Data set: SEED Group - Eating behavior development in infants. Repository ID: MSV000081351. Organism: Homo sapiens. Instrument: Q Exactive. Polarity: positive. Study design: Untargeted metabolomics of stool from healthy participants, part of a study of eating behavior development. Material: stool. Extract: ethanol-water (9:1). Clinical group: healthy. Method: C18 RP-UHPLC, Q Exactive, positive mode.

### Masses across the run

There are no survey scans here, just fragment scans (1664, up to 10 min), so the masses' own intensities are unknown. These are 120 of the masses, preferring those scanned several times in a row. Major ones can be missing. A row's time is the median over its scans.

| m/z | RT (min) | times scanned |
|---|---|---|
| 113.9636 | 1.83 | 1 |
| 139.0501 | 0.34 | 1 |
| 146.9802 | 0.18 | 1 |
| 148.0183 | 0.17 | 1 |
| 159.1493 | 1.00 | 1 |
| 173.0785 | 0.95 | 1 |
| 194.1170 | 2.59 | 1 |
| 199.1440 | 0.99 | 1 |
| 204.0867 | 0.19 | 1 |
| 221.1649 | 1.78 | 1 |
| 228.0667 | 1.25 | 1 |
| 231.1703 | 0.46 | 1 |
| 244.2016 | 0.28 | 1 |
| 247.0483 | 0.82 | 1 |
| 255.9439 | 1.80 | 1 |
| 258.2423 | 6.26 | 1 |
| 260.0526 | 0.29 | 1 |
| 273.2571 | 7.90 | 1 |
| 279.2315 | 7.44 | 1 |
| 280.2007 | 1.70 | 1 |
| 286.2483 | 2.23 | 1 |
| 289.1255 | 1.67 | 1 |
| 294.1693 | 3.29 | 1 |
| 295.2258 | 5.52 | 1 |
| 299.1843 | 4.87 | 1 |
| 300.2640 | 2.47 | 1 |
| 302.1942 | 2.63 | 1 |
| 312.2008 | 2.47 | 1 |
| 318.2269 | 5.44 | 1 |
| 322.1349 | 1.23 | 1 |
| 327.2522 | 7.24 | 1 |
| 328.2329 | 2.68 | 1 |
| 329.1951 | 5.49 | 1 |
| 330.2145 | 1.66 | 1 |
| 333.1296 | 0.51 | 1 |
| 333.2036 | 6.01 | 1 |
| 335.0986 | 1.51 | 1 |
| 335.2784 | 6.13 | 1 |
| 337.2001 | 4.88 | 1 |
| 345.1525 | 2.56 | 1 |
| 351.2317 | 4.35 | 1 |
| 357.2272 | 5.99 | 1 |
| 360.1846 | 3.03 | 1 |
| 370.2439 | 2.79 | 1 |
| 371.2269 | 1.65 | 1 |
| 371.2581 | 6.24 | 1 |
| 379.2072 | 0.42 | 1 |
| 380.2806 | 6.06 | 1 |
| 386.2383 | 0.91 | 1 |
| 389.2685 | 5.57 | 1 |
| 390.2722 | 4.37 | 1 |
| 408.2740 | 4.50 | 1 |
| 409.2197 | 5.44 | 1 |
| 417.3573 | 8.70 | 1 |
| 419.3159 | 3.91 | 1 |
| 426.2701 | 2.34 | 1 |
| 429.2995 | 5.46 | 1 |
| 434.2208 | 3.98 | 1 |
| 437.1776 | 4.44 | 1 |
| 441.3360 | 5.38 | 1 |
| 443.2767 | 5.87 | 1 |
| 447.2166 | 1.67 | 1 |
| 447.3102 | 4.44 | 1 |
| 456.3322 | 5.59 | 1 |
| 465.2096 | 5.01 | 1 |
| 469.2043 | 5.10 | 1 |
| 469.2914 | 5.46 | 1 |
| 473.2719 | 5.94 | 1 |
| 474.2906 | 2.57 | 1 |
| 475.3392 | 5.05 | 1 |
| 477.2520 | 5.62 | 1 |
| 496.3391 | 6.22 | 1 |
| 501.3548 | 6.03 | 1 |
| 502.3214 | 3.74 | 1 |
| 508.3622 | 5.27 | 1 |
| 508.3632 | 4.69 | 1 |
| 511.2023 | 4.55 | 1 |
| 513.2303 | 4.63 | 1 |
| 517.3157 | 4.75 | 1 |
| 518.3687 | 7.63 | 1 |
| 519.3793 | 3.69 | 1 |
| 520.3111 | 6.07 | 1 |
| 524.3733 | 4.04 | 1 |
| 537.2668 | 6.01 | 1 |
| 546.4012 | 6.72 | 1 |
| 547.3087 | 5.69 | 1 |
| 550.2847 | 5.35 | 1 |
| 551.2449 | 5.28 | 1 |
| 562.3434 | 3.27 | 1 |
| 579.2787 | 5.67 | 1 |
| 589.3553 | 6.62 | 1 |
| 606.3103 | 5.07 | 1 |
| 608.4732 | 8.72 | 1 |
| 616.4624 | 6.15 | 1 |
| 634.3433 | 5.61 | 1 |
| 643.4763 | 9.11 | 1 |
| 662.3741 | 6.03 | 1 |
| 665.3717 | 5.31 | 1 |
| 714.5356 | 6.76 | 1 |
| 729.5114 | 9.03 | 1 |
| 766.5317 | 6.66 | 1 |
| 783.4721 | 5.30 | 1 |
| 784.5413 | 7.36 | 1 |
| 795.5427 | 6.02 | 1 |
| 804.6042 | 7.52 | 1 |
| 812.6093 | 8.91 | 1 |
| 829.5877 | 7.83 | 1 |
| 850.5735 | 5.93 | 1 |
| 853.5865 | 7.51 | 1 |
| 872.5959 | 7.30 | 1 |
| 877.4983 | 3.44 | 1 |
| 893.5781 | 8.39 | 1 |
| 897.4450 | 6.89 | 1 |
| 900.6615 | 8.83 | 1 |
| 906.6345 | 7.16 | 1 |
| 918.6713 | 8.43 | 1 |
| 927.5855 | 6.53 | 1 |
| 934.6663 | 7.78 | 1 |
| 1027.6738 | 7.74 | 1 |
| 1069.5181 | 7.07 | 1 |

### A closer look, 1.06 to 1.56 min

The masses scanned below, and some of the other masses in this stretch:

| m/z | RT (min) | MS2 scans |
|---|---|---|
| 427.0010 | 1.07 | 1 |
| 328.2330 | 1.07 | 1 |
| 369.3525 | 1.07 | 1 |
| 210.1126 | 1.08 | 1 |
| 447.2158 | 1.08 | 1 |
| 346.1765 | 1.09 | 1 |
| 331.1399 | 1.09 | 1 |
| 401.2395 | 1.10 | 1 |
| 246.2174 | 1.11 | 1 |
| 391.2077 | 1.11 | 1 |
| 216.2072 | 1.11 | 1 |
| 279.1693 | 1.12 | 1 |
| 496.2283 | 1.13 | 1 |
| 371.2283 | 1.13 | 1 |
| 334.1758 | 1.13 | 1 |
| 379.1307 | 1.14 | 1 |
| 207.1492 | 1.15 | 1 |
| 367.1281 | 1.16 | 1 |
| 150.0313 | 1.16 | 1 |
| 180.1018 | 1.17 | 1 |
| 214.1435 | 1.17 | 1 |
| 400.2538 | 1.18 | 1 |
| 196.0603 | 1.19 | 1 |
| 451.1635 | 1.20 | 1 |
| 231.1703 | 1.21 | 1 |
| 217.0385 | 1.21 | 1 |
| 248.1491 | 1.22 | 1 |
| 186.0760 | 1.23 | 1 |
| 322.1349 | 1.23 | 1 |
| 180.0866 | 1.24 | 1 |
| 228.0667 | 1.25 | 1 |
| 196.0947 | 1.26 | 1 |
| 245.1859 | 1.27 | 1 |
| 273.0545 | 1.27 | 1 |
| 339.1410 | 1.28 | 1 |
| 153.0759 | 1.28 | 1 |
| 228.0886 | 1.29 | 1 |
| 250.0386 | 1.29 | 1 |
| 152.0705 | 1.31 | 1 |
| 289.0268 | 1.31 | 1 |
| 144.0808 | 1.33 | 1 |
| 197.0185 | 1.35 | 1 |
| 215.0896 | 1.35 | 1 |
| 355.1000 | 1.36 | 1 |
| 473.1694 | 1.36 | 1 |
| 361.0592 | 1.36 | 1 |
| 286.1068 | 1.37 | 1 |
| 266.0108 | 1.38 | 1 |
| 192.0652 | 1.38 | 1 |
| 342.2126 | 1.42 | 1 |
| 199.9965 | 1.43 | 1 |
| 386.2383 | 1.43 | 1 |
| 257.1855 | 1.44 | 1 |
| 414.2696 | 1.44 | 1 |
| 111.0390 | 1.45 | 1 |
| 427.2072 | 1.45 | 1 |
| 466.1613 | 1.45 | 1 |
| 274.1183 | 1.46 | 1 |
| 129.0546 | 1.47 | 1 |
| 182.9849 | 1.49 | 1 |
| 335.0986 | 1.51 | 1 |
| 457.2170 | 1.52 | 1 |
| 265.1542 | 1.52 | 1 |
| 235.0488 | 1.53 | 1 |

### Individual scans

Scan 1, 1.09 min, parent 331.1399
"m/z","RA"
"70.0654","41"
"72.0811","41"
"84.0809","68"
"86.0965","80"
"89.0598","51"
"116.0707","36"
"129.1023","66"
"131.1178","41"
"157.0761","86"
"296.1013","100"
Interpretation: Small ions: 157.0761 C10H9N2+, 131.1178 C6H15N2O+, 129.1023 C6H13N2O+, 116.0707 C5H10NO2+, 89.0598 C4H9O2+, 86.0965 C5H12N+, 84.0809 C5H10N+, 72.0811 C4H10N+, 70.0654 C4H8N+.

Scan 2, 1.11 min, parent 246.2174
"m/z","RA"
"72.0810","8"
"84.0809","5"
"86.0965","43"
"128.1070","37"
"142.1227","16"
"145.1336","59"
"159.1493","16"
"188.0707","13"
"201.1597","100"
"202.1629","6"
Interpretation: Composition C12H28N3O2+; not identified further. Estimated probability 1.00. Class: Carboxylic acids and derivatives.
Peak formulas, by exact mass: m/z 72.0810 C4H10N+ loss of C8H18N2O2; m/z 84.0809 C5H10N+ loss of C7H18N2O2; m/z 86.0965 C5H12N+ loss of C7H16N2O2; m/z 128.1070 C7H14NO+ loss of C5H14N2O; m/z 142.1227 C8H16NO+ loss of C4H12N2O; m/z 145.1336 C7H17N2O+ loss of C5H11NO; m/z 159.1493 C8H19N2O+ loss of C4H9NO; m/z 201.1597 C10H21N2O2+ loss of C2H7N

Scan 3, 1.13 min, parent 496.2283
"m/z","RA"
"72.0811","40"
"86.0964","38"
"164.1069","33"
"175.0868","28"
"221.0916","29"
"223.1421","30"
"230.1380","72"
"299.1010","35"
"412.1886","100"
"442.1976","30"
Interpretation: C23H34N3O9+; most likely C23H33N3O9 as [M+H]+. No structure assigned. Estimated probability 0.77.
Structure candidates for C23H33N3O9 [M+H]+, most likely first: CC(C)CC(NCC(=O)C(O)C(O)C(O)CO)C(=O)NC(Cc1c[nH]c2ccc(O)cc12)C(=O)O (in silico), p=8%; CCC(C)C(NCC(=O)C(O)C(O)C(O)CO)C(=O)NC(Cc1c[nH]c2ccc(O)cc12)C(=O)O (in silico), p=7%; none of these, p=85%
Peak formulas, by exact mass: m/z 72.0811 C4H10N+; m/z 86.0964 C5H12N+; m/z 164.1069 C10H14NO+; m/z 175.0868 C10H11N2O+; m/z 221.0916 C11H13N2O3+; m/z 230.1380 C11H20NO4+; m/z 299.1010 C13H17NO7+•; m/z 412.1886 C22H26N3O5+; m/z 442.1976 C23H28N3O6+ loss of 3 H2O

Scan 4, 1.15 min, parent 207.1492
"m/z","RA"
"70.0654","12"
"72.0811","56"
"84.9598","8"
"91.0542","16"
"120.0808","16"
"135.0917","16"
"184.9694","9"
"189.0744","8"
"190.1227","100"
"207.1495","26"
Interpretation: C12H19N2O+; most likely C12H18N2O as [M+H]+. No structure assigned. Estimated probability 0.95. Class: Benzene and substituted derivatives.
Structure candidates for C12H18N2O [M+H]+, most likely first: N-(4-aminobutyl)-2-phenylacetamide, NCCCCNC(=O)Cc1ccccc1 (in silico), p=22%; none of these, p=78%
Peak formulas, by exact mass: m/z 70.0654 C4H8N+ loss of C8H11NO; m/z 72.0811 C4H10N+ loss of C8H9NO; m/z 91.0542 C7H7+ loss of C5H12N2O; m/z 120.0808 C8H10N+ loss of C4H9NO; m/z 135.0917 C8H11N2+ loss of C4H8O; m/z 190.1227 C12H16NO+ loss of NH3; m/z 207.1495 C12H19N2O+ (precursor)

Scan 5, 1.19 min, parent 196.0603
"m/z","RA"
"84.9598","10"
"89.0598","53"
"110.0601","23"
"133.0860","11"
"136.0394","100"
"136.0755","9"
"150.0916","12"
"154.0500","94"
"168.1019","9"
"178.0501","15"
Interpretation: C9H10NO4+; most likely C9H9NO4 as [M+H]+. No structure assigned. Estimated probability 0.98.
Structure candidates for C9H9NO4 [M+H]+, most likely first: 3-Acetamido-4-hydroxybenzoic acid, CC(=O)Nc1cc(C(=O)O)ccc1O, p=13%; none of these, p=87%
Peak formulas, by exact mass: m/z 110.0601 C6H8NO+ loss of C3H2O3; m/z 136.0394 C7H6NO2+ loss of C2H4O2; m/z 154.0500 C7H8NO3+ loss of C2H2O; m/z 178.0501 C9H8NO3+ loss of H2O

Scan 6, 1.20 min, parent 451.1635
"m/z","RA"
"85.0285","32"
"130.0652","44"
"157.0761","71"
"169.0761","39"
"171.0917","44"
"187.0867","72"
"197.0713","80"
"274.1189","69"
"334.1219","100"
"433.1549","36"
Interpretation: C20H27N4O6S+; most likely C20H26N4O6S as [M+H]+. No structure assigned. Estimated probability 0.81.
Peak formulas, by exact mass: m/z 85.0285 C4H5O2+; m/z 130.0652 C9H8N+; m/z 157.0761 C10H9N2+; m/z 171.0917 C11H11N2+; m/z 187.0867 C11H11N2O+; m/z 274.1189 C14H16N3O3+ loss of C6H11NO3S; m/z 334.1219 C16H20N3O3S+ loss of C4H7NO3; m/z 433.1549 C20H25N4O5S+ loss of H2O

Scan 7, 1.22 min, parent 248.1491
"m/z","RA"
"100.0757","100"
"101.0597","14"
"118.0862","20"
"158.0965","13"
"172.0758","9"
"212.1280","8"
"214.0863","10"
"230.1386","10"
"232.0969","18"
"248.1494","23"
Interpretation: C11H22NO5+; most likely C11H21NO5 as [M+H]+. No structure assigned. Estimated probability 0.94.
Structure candidates for C11H21NO5 [M+H]+, most likely first: 5-[(2,4-dihydroxy-3,3-dimethylbutanoyl)amino]pentanoic acid, CC(C)(CO)C(O)C(=O)NCCCCC(=O)O (in silico), p=21%; none of these, p=79%
Peak formulas, by exact mass: m/z 100.0757 C5H10NO+ loss of C6H12O4; m/z 101.0597 C5H9O2+ loss of C6H13NO3; m/z 118.0862 C5H12NO2+ loss of C6H10O3; m/z 158.0965 C11H12N+; m/z 212.1280 C11H18NO3+ loss of 2 H2O; m/z 230.1386 C11H20NO4+ loss of H2O; m/z 248.1494 C11H22NO5+ (precursor)

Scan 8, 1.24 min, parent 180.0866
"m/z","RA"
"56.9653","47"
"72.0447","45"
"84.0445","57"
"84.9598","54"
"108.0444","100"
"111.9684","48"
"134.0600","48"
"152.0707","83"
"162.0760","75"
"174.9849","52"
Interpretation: Composition C6H14NO5+; not identified further.

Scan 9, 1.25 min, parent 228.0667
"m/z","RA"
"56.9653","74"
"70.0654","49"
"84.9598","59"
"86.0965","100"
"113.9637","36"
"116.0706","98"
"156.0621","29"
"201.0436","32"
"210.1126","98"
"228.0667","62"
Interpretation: Ion formula probably C8H15NNaO3S+. This ion alone may not settle the call. Estimated probability 0.64.
Peak formulas, by exact mass: m/z 70.0654 C4H8N+ loss of C4H7NaO3S; m/z 86.0965 C5H12N+ loss of C3H3NaO3S; m/z 116.0706 C5H10NO2+ loss of C3H5NaOS; m/z 156.0621 C5H11NNaO3+ loss of C3H4S; m/z 228.0667 C8H15NNaO3S+ (precursor)

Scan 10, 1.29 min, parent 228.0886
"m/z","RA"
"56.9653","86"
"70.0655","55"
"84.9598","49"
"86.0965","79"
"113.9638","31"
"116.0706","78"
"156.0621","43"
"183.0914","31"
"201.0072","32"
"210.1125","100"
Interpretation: Small ions: 116.0706 C5H10NO2+, 86.0965 C5H12N+, 70.0655 C4H8N+.

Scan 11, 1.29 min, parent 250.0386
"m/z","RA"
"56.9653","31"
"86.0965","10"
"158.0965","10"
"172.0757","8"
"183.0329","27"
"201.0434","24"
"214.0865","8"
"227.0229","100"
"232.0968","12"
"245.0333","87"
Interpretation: Likely calcium adduct ion: CaC10H12NO4+. Estimated probability 0.51.

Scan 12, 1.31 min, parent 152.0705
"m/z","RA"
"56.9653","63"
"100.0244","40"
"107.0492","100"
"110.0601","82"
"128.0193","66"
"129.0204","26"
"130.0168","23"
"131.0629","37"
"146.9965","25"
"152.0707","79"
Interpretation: C8H10NO2+; most likely C8H9NO2 as [M+H]+. No structure assigned.

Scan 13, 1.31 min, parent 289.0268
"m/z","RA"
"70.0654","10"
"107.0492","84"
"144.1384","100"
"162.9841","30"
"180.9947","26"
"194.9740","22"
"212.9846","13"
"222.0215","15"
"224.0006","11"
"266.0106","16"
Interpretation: Small ions: 107.0492 C7H7O+, 70.0654 C4H8N+.

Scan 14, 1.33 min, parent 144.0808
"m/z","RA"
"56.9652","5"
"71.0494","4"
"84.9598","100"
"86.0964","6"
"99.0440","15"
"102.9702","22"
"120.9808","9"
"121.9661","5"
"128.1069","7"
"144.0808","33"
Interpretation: Ion formula probably C10H10N+. Much of the strong signal is not assigned to this ion.

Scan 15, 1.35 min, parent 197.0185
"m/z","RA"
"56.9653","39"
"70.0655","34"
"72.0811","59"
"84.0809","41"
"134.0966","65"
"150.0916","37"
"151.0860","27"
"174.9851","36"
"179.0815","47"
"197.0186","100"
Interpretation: Not annotated.

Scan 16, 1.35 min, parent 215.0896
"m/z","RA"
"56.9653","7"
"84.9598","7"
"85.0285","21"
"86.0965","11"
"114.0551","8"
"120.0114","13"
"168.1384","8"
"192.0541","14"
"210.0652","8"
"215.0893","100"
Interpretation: Likely inorganic or metal-containing ion. A better scan would help confirm this. Estimated probability 0.77.

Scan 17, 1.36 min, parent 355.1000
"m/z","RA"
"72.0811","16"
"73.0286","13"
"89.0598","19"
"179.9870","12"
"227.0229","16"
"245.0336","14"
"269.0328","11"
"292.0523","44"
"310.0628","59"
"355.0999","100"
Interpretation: Small ions: 89.0598 C4H9O2+, 73.0286 C3H5O2+, 72.0811 C4H10N+.

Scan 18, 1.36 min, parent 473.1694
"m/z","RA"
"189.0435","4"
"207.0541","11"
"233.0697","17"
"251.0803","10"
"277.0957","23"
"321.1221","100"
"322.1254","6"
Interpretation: Formula candidates: C19H29N4O8S+, score 0.10.

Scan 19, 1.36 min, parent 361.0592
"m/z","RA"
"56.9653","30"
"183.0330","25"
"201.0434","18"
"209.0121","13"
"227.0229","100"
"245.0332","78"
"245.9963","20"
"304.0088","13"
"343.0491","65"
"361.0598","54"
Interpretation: Likely metal adduct ion. Estimated probability 0.59.

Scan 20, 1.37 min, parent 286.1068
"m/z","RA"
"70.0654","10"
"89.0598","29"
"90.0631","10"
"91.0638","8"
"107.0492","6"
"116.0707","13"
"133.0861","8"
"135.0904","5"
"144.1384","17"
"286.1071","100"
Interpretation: Small ions: 144.1384 C8H18NO+, 116.0707 C5H10NO2+, 107.0492 C7H7O+, 89.0598 C4H9O2+, 70.0654 C4H8N+.

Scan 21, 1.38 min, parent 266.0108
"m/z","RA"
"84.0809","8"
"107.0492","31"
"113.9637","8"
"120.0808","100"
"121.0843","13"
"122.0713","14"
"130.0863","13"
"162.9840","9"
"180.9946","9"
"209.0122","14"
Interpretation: Small ions: 107.0492 C7H7O+.

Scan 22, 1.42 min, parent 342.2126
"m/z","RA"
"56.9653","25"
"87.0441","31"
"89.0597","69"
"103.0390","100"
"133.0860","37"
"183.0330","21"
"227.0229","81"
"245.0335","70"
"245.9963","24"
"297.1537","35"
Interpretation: C14H32NO8+; most likely C14H28O8 as [M+NH4]+. No structure assigned. A better scan would help confirm this. Estimated probability 0.76.
Structure candidates for C14H28O8 [M+NH4]+, most likely first: CCOC(=O)COCCOCCOCCOCCOCCO, p=6%; CCOC(COCCOCCOCCOCC(=O)O)OCC (in silico), p=4%; none of these, p=90%
Peak formulas, by exact mass: m/z 87.0441 C4H7O2+; m/z 89.0597 C4H9O2+; m/z 103.0390 C4H7O3+; m/z 297.1537 C12H25O8+ loss of C2H7N

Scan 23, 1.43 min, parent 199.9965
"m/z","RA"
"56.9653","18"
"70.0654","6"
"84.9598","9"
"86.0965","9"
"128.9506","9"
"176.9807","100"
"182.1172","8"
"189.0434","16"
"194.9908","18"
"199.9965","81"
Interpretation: Likely iron adduct ion: FeC2H9N4O2Na+. A better scan would help confirm this. Estimated probability 0.92.

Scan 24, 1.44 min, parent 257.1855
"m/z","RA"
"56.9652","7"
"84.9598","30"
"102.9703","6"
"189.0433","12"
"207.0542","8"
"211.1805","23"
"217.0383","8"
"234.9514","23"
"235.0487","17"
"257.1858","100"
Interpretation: Ion formula probably C13H25N2O3+. This ion alone may not settle the call.

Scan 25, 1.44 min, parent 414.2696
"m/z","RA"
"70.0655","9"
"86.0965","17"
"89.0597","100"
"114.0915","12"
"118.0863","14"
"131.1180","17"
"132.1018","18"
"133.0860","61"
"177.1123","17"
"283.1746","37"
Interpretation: Formula candidates: C18H40NO9+, score 0.61. If C18H40NO9+: fragment formulas: 283.1746 C12H27O7+, 177.1123 C8H17O4+, 89.0597 C4H9O2+.

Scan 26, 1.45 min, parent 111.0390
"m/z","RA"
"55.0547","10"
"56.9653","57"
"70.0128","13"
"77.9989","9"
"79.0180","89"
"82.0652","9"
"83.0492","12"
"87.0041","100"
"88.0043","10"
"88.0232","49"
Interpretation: No annotation.

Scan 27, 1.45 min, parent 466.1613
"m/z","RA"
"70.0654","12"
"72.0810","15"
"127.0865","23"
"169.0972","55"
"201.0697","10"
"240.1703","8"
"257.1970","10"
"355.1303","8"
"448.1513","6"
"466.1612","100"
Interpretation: Precursor loses H2O to 448.1513. Small ions: 169.0972 C8H13N2O2+, 127.0865 C6H11N2O+, 72.0810 C4H10N+, 70.0654 C4H8N+. Formula candidates: C25H28N3O2S2+, score 0.32; C19H29N3NaO7S+, score 0.17.

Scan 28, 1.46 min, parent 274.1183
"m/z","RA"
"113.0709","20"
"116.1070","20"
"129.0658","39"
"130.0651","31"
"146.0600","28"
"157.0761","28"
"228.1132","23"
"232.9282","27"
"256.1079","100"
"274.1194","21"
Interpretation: C14H16N3O3+; most likely C14H15N3O3 as [M+H]+. No structure assigned. Estimated probability 0.96.
Structure candidates for C14H15N3O3 [M+H]+, most likely first: CC1NC(=O)C2CC3(O)c4ccccc4NC3N2C1=O, p=32%; none of these, p=68%
Peak formulas, by exact mass: m/z 113.0709 C5H9N2O+ loss of C9H7NO2; m/z 129.0658 C5H9N2O2+ loss of C9H7NO; m/z 130.0651 C9H8N+ loss of C5H8N2O3; m/z 146.0600 C9H8NO+ loss of C5H8N2O2; m/z 157.0761 C10H9N2+ loss of C4H7NO3; m/z 228.1132 C13H14N3O+ loss of CH2O2; m/z 256.1079 C14H14N3O2+ loss of H2O; m/z 274.1194 C14H16N3O3+ (precursor)

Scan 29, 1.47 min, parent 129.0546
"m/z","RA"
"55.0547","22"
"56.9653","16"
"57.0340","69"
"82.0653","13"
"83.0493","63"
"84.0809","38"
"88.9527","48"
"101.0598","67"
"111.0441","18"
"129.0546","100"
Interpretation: Precursor loses H2O to 111.0441, CO to 101.0598, CH2O2 to 83.0493, C2H2O3 to 55.0547. Small ions: 111.0441 C6H7O2+, 101.0598 C5H9O2+, 83.0493 C5H7O+, 57.0340 C3H5O+, 55.0547 C4H7+.

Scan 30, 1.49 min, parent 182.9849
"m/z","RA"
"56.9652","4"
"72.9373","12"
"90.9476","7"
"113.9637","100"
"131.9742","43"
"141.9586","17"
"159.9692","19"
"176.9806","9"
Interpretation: Likely inorganic or metal-containing ion. Estimated probability 0.80.

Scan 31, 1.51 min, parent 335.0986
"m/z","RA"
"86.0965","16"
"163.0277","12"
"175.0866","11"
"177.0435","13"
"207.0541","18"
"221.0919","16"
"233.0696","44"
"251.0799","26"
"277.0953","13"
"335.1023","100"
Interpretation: Likely calcium adduct ion: CaC10H21N3O7+. Estimated probability 0.58.

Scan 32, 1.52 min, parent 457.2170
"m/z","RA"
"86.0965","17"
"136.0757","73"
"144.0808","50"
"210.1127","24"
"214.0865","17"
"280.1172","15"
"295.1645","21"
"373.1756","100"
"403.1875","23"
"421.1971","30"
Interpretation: C21H33N2O9+; most likely C21H32N2O9 as [M+H]+. No structure assigned. Estimated probability 0.91.
Peak formulas, by exact mass: m/z 86.0965 C5H12N+; m/z 136.0757 C8H10NO+; m/z 144.0808 C10H10N+; m/z 210.1127 C11H16NO3+; m/z 214.0865 C13H12NO2+; m/z 280.1172 C14H18NO5+ loss of C7H15NO4; m/z 295.1645 C15H23N2O4+ loss of C6H10O5; m/z 373.1756 C20H25N2O5+; m/z 403.1875 C21H27N2O6+ loss of 3 H2O; m/z 421.1971 C21H29N2O7+ loss of 2 H2O

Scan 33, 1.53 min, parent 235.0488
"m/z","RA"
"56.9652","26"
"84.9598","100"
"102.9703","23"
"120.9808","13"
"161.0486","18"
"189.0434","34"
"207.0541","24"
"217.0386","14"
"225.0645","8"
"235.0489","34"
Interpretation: Likely calcium adduct ion: CaC7H15O6+. Estimated probability 0.77.

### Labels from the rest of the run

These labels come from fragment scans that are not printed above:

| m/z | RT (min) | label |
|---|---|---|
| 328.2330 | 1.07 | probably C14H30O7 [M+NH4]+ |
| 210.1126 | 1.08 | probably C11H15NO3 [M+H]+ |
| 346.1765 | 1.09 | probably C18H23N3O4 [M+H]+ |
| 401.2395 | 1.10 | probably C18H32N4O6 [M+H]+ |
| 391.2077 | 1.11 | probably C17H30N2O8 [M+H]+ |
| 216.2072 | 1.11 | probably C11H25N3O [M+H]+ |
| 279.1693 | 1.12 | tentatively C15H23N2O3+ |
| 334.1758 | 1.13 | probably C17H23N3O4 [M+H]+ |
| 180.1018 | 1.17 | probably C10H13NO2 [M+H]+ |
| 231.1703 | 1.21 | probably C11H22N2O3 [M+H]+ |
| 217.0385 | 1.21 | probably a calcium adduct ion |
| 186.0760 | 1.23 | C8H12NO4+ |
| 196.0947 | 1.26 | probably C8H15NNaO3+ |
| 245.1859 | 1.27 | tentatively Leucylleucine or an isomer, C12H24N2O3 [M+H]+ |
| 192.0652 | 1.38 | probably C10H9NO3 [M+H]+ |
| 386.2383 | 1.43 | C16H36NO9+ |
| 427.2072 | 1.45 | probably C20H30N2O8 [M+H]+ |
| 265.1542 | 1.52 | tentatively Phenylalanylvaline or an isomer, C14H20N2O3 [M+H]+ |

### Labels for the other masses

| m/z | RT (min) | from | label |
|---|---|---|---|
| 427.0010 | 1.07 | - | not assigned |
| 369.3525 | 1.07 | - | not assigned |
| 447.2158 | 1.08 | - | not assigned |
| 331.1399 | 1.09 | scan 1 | not assigned |
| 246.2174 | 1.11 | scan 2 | C12H28N3O2+ |
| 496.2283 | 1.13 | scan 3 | probably C23H33N3O9 [M+H]+ |
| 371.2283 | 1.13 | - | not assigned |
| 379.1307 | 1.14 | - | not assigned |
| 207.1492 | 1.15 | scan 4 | probably C12H18N2O [M+H]+ |
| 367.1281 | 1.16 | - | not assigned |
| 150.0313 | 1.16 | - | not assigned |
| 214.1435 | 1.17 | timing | probably [M+H-NH3]+ of the molecule that gives 231.1703 (C11H22N2O3) |
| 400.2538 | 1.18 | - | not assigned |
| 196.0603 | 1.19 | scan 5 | probably C9H9NO4 [M+H]+ |
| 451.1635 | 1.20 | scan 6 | probably C20H26N4O6S [M+H]+ |
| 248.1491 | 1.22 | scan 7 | probably C11H21NO5 [M+H]+ |
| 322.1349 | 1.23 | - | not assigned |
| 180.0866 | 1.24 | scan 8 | probably C6H14NO5+ |
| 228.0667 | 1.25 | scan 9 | tentatively C8H15NNaO3S+ |
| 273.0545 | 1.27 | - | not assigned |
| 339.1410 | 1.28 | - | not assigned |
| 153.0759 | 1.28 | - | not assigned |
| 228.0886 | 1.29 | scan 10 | not assigned |
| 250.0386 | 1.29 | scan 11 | probably a calcium adduct ion |
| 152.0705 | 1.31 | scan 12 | probably C8H9NO2 [M+H]+ |
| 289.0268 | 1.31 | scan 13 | not assigned |
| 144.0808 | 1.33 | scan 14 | tentatively C10H10N+ (the spectrum may be mixed) |
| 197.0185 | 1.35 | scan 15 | not assigned |
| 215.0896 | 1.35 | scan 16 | probably an inorganic or metal-containing ion |
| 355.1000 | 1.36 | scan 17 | not assigned |
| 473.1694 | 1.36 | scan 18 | not assigned |
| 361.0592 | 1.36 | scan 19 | probably a metal adduct ion |
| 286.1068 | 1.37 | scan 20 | not assigned |
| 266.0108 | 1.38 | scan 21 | not assigned |
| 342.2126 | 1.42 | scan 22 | probably C14H28O8 [M+NH4]+ |
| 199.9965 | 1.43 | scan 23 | probably an iron adduct ion |
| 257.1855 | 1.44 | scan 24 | tentatively C13H25N2O3+ |
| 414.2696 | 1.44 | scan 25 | not assigned |
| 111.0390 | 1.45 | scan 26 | not assigned |
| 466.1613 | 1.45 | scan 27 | not assigned |
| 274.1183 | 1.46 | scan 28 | probably C14H15N3O3 [M+H]+ |
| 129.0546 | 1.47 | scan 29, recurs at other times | not assigned (perhaps background, or a peak's tail) |
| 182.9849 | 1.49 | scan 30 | probably an inorganic or metal-containing ion |
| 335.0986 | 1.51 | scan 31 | probably a calcium adduct ion |
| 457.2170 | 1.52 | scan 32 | probably C21H32N2O9 [M+H]+ |
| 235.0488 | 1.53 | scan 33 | probably a calcium adduct ion |

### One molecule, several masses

- At 1.21 min, 2 masses probably come from one molecule, C11H22N2O3: 231.1703 [M+H]+ and 214.1435 [M+H-NH3]+.